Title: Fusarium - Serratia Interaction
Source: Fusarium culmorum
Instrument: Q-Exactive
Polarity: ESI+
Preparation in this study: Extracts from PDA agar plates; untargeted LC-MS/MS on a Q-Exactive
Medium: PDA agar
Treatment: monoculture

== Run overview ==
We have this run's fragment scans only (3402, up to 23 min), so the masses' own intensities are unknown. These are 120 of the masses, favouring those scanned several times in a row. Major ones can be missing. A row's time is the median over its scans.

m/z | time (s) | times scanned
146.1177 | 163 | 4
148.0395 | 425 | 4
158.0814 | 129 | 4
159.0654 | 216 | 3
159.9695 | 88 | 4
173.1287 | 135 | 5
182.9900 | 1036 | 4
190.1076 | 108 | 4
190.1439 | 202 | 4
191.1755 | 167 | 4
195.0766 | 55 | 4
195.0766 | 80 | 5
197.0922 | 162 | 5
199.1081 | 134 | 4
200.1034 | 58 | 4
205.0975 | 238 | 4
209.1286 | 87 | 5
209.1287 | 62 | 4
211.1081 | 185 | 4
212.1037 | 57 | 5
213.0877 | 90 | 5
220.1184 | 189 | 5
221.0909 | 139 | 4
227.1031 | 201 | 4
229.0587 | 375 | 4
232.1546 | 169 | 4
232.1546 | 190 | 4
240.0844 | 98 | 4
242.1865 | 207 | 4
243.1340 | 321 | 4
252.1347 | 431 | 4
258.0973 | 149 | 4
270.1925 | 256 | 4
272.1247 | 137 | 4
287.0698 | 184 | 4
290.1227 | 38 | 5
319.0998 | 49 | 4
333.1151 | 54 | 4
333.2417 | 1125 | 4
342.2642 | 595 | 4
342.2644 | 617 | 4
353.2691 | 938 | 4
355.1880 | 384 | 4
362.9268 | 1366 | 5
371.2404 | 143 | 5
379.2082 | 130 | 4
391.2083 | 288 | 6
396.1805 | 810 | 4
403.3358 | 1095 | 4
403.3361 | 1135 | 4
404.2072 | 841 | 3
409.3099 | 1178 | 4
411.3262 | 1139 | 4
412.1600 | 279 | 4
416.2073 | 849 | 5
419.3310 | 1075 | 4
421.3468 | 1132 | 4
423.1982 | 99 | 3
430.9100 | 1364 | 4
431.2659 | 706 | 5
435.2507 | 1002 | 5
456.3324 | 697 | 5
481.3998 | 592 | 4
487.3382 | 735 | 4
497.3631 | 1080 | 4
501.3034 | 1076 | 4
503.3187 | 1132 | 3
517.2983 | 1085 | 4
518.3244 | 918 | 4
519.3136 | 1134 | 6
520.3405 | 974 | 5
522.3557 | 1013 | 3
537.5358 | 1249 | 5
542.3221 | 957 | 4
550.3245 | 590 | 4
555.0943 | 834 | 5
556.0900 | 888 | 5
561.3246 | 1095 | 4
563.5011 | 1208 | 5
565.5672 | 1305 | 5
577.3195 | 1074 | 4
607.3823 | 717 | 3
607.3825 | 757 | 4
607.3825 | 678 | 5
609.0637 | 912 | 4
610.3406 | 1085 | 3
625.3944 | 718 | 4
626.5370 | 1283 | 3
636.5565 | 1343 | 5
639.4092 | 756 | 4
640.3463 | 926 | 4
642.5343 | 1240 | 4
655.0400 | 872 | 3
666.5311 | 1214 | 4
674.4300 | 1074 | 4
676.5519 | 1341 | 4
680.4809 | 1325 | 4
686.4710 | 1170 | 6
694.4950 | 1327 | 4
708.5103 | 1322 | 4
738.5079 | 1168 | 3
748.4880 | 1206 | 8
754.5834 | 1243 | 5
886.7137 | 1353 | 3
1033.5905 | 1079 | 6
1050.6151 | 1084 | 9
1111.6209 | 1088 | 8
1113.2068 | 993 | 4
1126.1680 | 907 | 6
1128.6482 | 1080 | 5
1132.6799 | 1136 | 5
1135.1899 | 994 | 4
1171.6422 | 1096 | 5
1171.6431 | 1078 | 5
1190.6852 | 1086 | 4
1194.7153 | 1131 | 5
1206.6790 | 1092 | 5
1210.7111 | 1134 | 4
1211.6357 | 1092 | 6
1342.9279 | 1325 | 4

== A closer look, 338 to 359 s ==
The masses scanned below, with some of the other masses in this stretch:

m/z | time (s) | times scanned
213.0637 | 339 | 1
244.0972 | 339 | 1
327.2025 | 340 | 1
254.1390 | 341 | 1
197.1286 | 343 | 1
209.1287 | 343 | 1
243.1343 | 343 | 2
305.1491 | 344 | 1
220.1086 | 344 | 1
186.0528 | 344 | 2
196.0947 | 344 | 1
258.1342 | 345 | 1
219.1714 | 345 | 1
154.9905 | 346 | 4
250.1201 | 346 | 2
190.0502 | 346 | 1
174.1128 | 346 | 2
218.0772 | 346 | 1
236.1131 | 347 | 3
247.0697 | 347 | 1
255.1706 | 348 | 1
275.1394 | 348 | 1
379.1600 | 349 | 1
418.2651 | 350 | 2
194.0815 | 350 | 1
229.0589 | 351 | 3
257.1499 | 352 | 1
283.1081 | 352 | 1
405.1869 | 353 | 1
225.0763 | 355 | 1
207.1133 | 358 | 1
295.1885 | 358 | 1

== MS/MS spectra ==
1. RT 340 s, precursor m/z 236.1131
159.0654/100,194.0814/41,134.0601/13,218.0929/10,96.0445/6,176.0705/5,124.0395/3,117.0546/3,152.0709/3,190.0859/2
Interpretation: Likely triacetin, CC(=O)OCC(COC(C)=O)OC(C)=O (C9H14O6, [M+NH4]+). (p = 0.85). Likely class: Glycerolipids.
Assigned peaks: 159.0654: C7H11O4+
Chance of each structure for C9H14O6 [M+NH4]+: triacetin, CC(=O)OCC(COC(C)=O)OC(C)=O, p=85%; not listed, p=15%

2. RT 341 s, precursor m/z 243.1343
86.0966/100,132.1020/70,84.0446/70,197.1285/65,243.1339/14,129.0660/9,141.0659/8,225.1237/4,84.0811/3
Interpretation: Ion C11H19N2O4+, likely [M+H]+ of C11H18N2O4; structure open. (p = 0.83).
Assigned peaks: 84.0446: C4H6NO+; 86.0966: C5H12N+; 129.0660: C5H9N2O2+; 132.1020: C6H14NO2+; 141.0659: C6H9N2O2+; 197.1285: C10H17N2O2+; 243.1339: precursor
Chance of each structure for C11H18N2O4 [M+H]+: 3-(5-butan-2-yl-3,6-dioxopiperazin-2-yl)propanoic acid, CCC(C)C1NC(=O)C(CCC(=O)O)NC1=O, p=7%; PyroglutamylIsoleucine, CCC(C)C(NC(=O)C1CCC(=O)N1)C(=O)O, p=6%; Pyroglutamylleucine, CC(C)CC(NC(=O)C1CCC(=O)N1)C(=O)O, p=5%; not listed, p=82%

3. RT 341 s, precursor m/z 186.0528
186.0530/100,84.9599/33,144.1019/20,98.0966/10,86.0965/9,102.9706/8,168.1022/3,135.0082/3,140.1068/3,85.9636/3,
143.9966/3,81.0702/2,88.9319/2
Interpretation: Tentative composition C9H9NNaO2+. This ion alone may not settle the call.

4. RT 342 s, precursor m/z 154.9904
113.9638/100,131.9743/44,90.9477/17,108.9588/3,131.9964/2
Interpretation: Likely iron adduct ion: FeC4H7N2O+. (p = 0.92)

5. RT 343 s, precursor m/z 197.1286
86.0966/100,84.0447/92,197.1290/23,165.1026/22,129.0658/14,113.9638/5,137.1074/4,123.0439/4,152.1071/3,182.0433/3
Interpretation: The ion is C10H17N2O2+. (p = 0.93). Likely class: Carboxylic acids and derivatives. Possibly formed in the source.
Assigned peaks: 84.0447: C4H6NO+; 86.0966: C5H12N+; 129.0658: C5H9N2O2+; 137.1074: C8H13N2+; 165.1026: C9H13N2O+; 197.1290: precursor

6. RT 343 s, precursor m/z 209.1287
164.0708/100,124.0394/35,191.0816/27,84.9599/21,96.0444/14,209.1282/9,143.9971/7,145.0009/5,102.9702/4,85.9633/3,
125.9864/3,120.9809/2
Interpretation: The ion is C11H17N2O2+. (p = 0.98).
Assigned peaks: 96.0444: C5H6NO+; 124.0394: C6H6NO2+; 164.0708: C9H10NO2+; 209.1282: precursor

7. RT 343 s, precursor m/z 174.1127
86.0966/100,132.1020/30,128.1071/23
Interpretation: Tentatively N-acetyl-l-leucine, CC(=O)NC(CC(C)C)C(=O)O or a related isomer (C8H15NO3, [M+H]+). (p = 0.63). Likely class: Carboxylic acids and derivatives.
Assigned peaks: 86.0966: C5H12N+; 128.1071: C7H14NO+; 132.1020: C6H14NO2+

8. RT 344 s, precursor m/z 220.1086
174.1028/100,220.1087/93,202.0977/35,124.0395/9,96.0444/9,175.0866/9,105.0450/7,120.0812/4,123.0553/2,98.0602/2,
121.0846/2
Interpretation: Likely N-(2-oxopiperidin-3-yl)pyridine-2-carboxamide, O=C(NC1CCCNC1=O)c1ccccn1 (C11H13N3O2, [M+H]+). (p = 0.75).
Assigned peaks: 96.0444: C5H6NO+; 105.0450: C6H5N2+; 120.0812: C8H10N+; 124.0395: C6H6NO2+; 174.1028: C10H12N3+; 175.0866: C10H11N2O+; 202.0977: C11H12N3O+; 220.1087: precursor
Chance of each structure for C11H13N3O2 [M+H]+: N-(2-oxopiperidin-3-yl)pyridine-2-carboxamide, O=C(NC1CCCNC1=O)c1ccccn1, p=75%; not listed, p=25%

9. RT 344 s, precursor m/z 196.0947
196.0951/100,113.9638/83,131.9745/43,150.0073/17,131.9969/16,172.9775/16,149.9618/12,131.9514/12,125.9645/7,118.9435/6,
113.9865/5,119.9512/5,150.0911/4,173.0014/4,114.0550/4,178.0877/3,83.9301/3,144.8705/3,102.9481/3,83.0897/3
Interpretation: Comes out with scan 7, and the two masses fit one molecule, C8H15NO3, as [M+H]+ there and [M+Na]+ here. The ion is then C8H15NNaO3+.

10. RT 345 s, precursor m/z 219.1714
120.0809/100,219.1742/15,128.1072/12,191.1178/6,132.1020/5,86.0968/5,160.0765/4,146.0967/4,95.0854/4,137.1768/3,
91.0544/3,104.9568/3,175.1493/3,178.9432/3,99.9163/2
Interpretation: Tentative composition C10H23N2O3+. (p = 0.60).
Assigned peaks: 86.0968: C5H12N+; 120.0809: C8H10N+; 128.1072: C7H14NO+; 132.1020: C6H14NO2+

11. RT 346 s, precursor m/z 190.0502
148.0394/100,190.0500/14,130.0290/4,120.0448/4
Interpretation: Tentatively 1-Acetylisatin, CC(=O)N1C(=O)C(=O)c2ccccc21 or a related isomer (C10H7NO3, [M+H]+). (p = 0.66).
Assigned peaks: 148.0394: C8H6NO2+; 190.0500: precursor
Chance of each structure for C10H7NO3 [M+H]+: 1-Acetylisatin, CC(=O)N1C(=O)C(=O)c2ccccc21, p=39%; (2-oxoindol-3-yl) acetate, CC(=O)OC1=c2ccccc2=NC1=O, p=5%; not listed, p=56%

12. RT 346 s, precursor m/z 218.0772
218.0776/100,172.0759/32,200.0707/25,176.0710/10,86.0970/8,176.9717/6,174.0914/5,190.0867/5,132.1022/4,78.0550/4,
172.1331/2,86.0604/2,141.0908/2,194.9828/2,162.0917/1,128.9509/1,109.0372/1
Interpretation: Comes out with scan 7, and the two masses fit one molecule, C8H15NO3, as [M+H]+ there and [M+2Na-H]+ here. From this scan alone: Small ions: 86.0604 C4H8NO+, 78.0550 C2H8NO2+.

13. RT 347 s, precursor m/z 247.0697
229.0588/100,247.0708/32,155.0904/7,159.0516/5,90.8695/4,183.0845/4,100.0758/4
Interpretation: Neutral losses: H2O to 229.0588. Ranked ion formulas (unconfirmed): C5H16N2O7P+, score 0.13.

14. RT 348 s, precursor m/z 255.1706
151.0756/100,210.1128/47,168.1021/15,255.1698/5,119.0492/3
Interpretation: Ion C13H23N2O3+, likely [M+NH4]+ of C13H19NO3; structure open. (p = 0.85).
Assigned peaks: 151.0756: C9H11O2+; 168.1021: C9H14NO2+; 210.1128: C11H16NO3+; 255.1698: precursor
Chance of each structure for C13H19NO3 [M+NH4]+: CCCC(=O)NCCc1ccc(O)c(OC)c1 (in silico), p=15%; COc1cc(CCNC(=O)C(C)C)ccc1O (in silico), p=6%; not listed, p=79%

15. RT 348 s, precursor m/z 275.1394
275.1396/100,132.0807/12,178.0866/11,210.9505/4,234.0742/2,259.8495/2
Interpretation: Ion C15H19N2O3+, likely [M+H]+ of C15H18N2O3; structure open. (p = 0.88).
Assigned peaks: 132.0807: C9H10N+; 178.0866: C10H12NO2+; 275.1396: precursor

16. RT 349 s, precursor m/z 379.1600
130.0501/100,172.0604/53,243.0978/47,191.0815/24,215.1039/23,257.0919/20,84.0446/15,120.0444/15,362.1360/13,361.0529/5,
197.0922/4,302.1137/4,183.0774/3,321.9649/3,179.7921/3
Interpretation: Ranked ion formulas (unconfirmed): C17H23N4O6+, score 0.68. Assuming C17H23N4O6+: fragment formulas: 362.1360 C17H20N3O6+, 302.1137 C15H16N3O4+, 257.0919 C14H13N2O3+, 243.0978 C10H15N2O5+, 215.1039 C9H15N2O4+, 197.0922 C9H13N2O3+, 191.0815 C10H11N2O2+, 172.0604 C7H10NO4+, 130.0501 C5H8NO3+, 120.0444 C7H6NO+, 84.0446 C4H6NO+.

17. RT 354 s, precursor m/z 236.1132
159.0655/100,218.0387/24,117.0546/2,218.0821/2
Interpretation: [M+NH4]+ of C9H14O6; best candidate, uncertain: triacetin, CC(=O)OCC(COC(C)=O)OC(C)=O. (p = 0.61).
Assigned peaks: 159.0655: C7H11O4+
Chance of each structure for C9H14O6 [M+NH4]+: triacetin, CC(=O)OCC(COC(C)=O)OC(C)=O, p=61%; not listed, p=39%

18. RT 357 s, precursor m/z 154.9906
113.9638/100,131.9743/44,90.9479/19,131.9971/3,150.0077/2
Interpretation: Reads as inorganic or metal-containing ion. (p = 0.80)

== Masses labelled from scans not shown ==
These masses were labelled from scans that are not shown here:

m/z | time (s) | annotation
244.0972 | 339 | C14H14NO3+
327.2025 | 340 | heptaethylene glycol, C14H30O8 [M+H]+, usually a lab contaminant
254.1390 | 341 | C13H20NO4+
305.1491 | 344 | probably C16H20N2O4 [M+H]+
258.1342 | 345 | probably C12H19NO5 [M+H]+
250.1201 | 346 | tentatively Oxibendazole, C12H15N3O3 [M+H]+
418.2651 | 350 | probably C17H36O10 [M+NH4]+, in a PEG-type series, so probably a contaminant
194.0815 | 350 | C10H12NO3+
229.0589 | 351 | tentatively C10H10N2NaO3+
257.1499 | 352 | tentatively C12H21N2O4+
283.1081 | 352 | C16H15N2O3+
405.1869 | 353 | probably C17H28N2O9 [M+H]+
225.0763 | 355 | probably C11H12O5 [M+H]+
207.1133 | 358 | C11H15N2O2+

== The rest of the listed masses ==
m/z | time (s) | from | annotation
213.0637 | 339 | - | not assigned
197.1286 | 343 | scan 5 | C10H17N2O2+
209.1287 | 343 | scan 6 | C11H17N2O2+
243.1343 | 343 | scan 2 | probably C11H18N2O4 [M+H]+
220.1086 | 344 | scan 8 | likely N-(2-oxopiperidin-3-yl)pyridine-2-carboxamide, C11H13N3O2 [M+H]+
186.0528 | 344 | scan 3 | tentatively C9H9NNaO2+
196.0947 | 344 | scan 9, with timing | probably [M+Na]+ of the molecule that gives 174.1128 (tentatively N-acetyl-l-leucine or an isomer)
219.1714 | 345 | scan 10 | tentatively C10H23N2O3+
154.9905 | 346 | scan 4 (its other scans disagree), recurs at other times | probably an iron adduct ion (perhaps background, or a peak's tail)
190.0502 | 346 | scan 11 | tentatively 1-Acetylisatin or an isomer, C10H7NO3 [M+H]+
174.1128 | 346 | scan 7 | tentatively N-acetyl-l-leucine or an isomer, C8H15NO3 [M+H]+
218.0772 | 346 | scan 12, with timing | probably [M+2Na-H]+ of the molecule that gives 174.1128 (tentatively N-acetyl-l-leucine or an isomer)
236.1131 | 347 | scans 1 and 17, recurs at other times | likely triacetin, C9H14O6 [M+NH4]+ (perhaps background, or a peak's tail)
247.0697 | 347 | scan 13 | not assigned
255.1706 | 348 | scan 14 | probably C13H19NO3 [M+NH4]+
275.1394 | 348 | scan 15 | probably C15H18N2O3 [M+H]+
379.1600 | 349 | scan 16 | not assigned
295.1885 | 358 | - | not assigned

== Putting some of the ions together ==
- At 346 s, 3 masses probably come from one molecule, tentatively N-acetyl-l-leucine or an isomer (C8H15NO3): 174.1128 [M+H]+, 196.0947 [M+Na]+ and 218.0772 [M+2Na-H]+.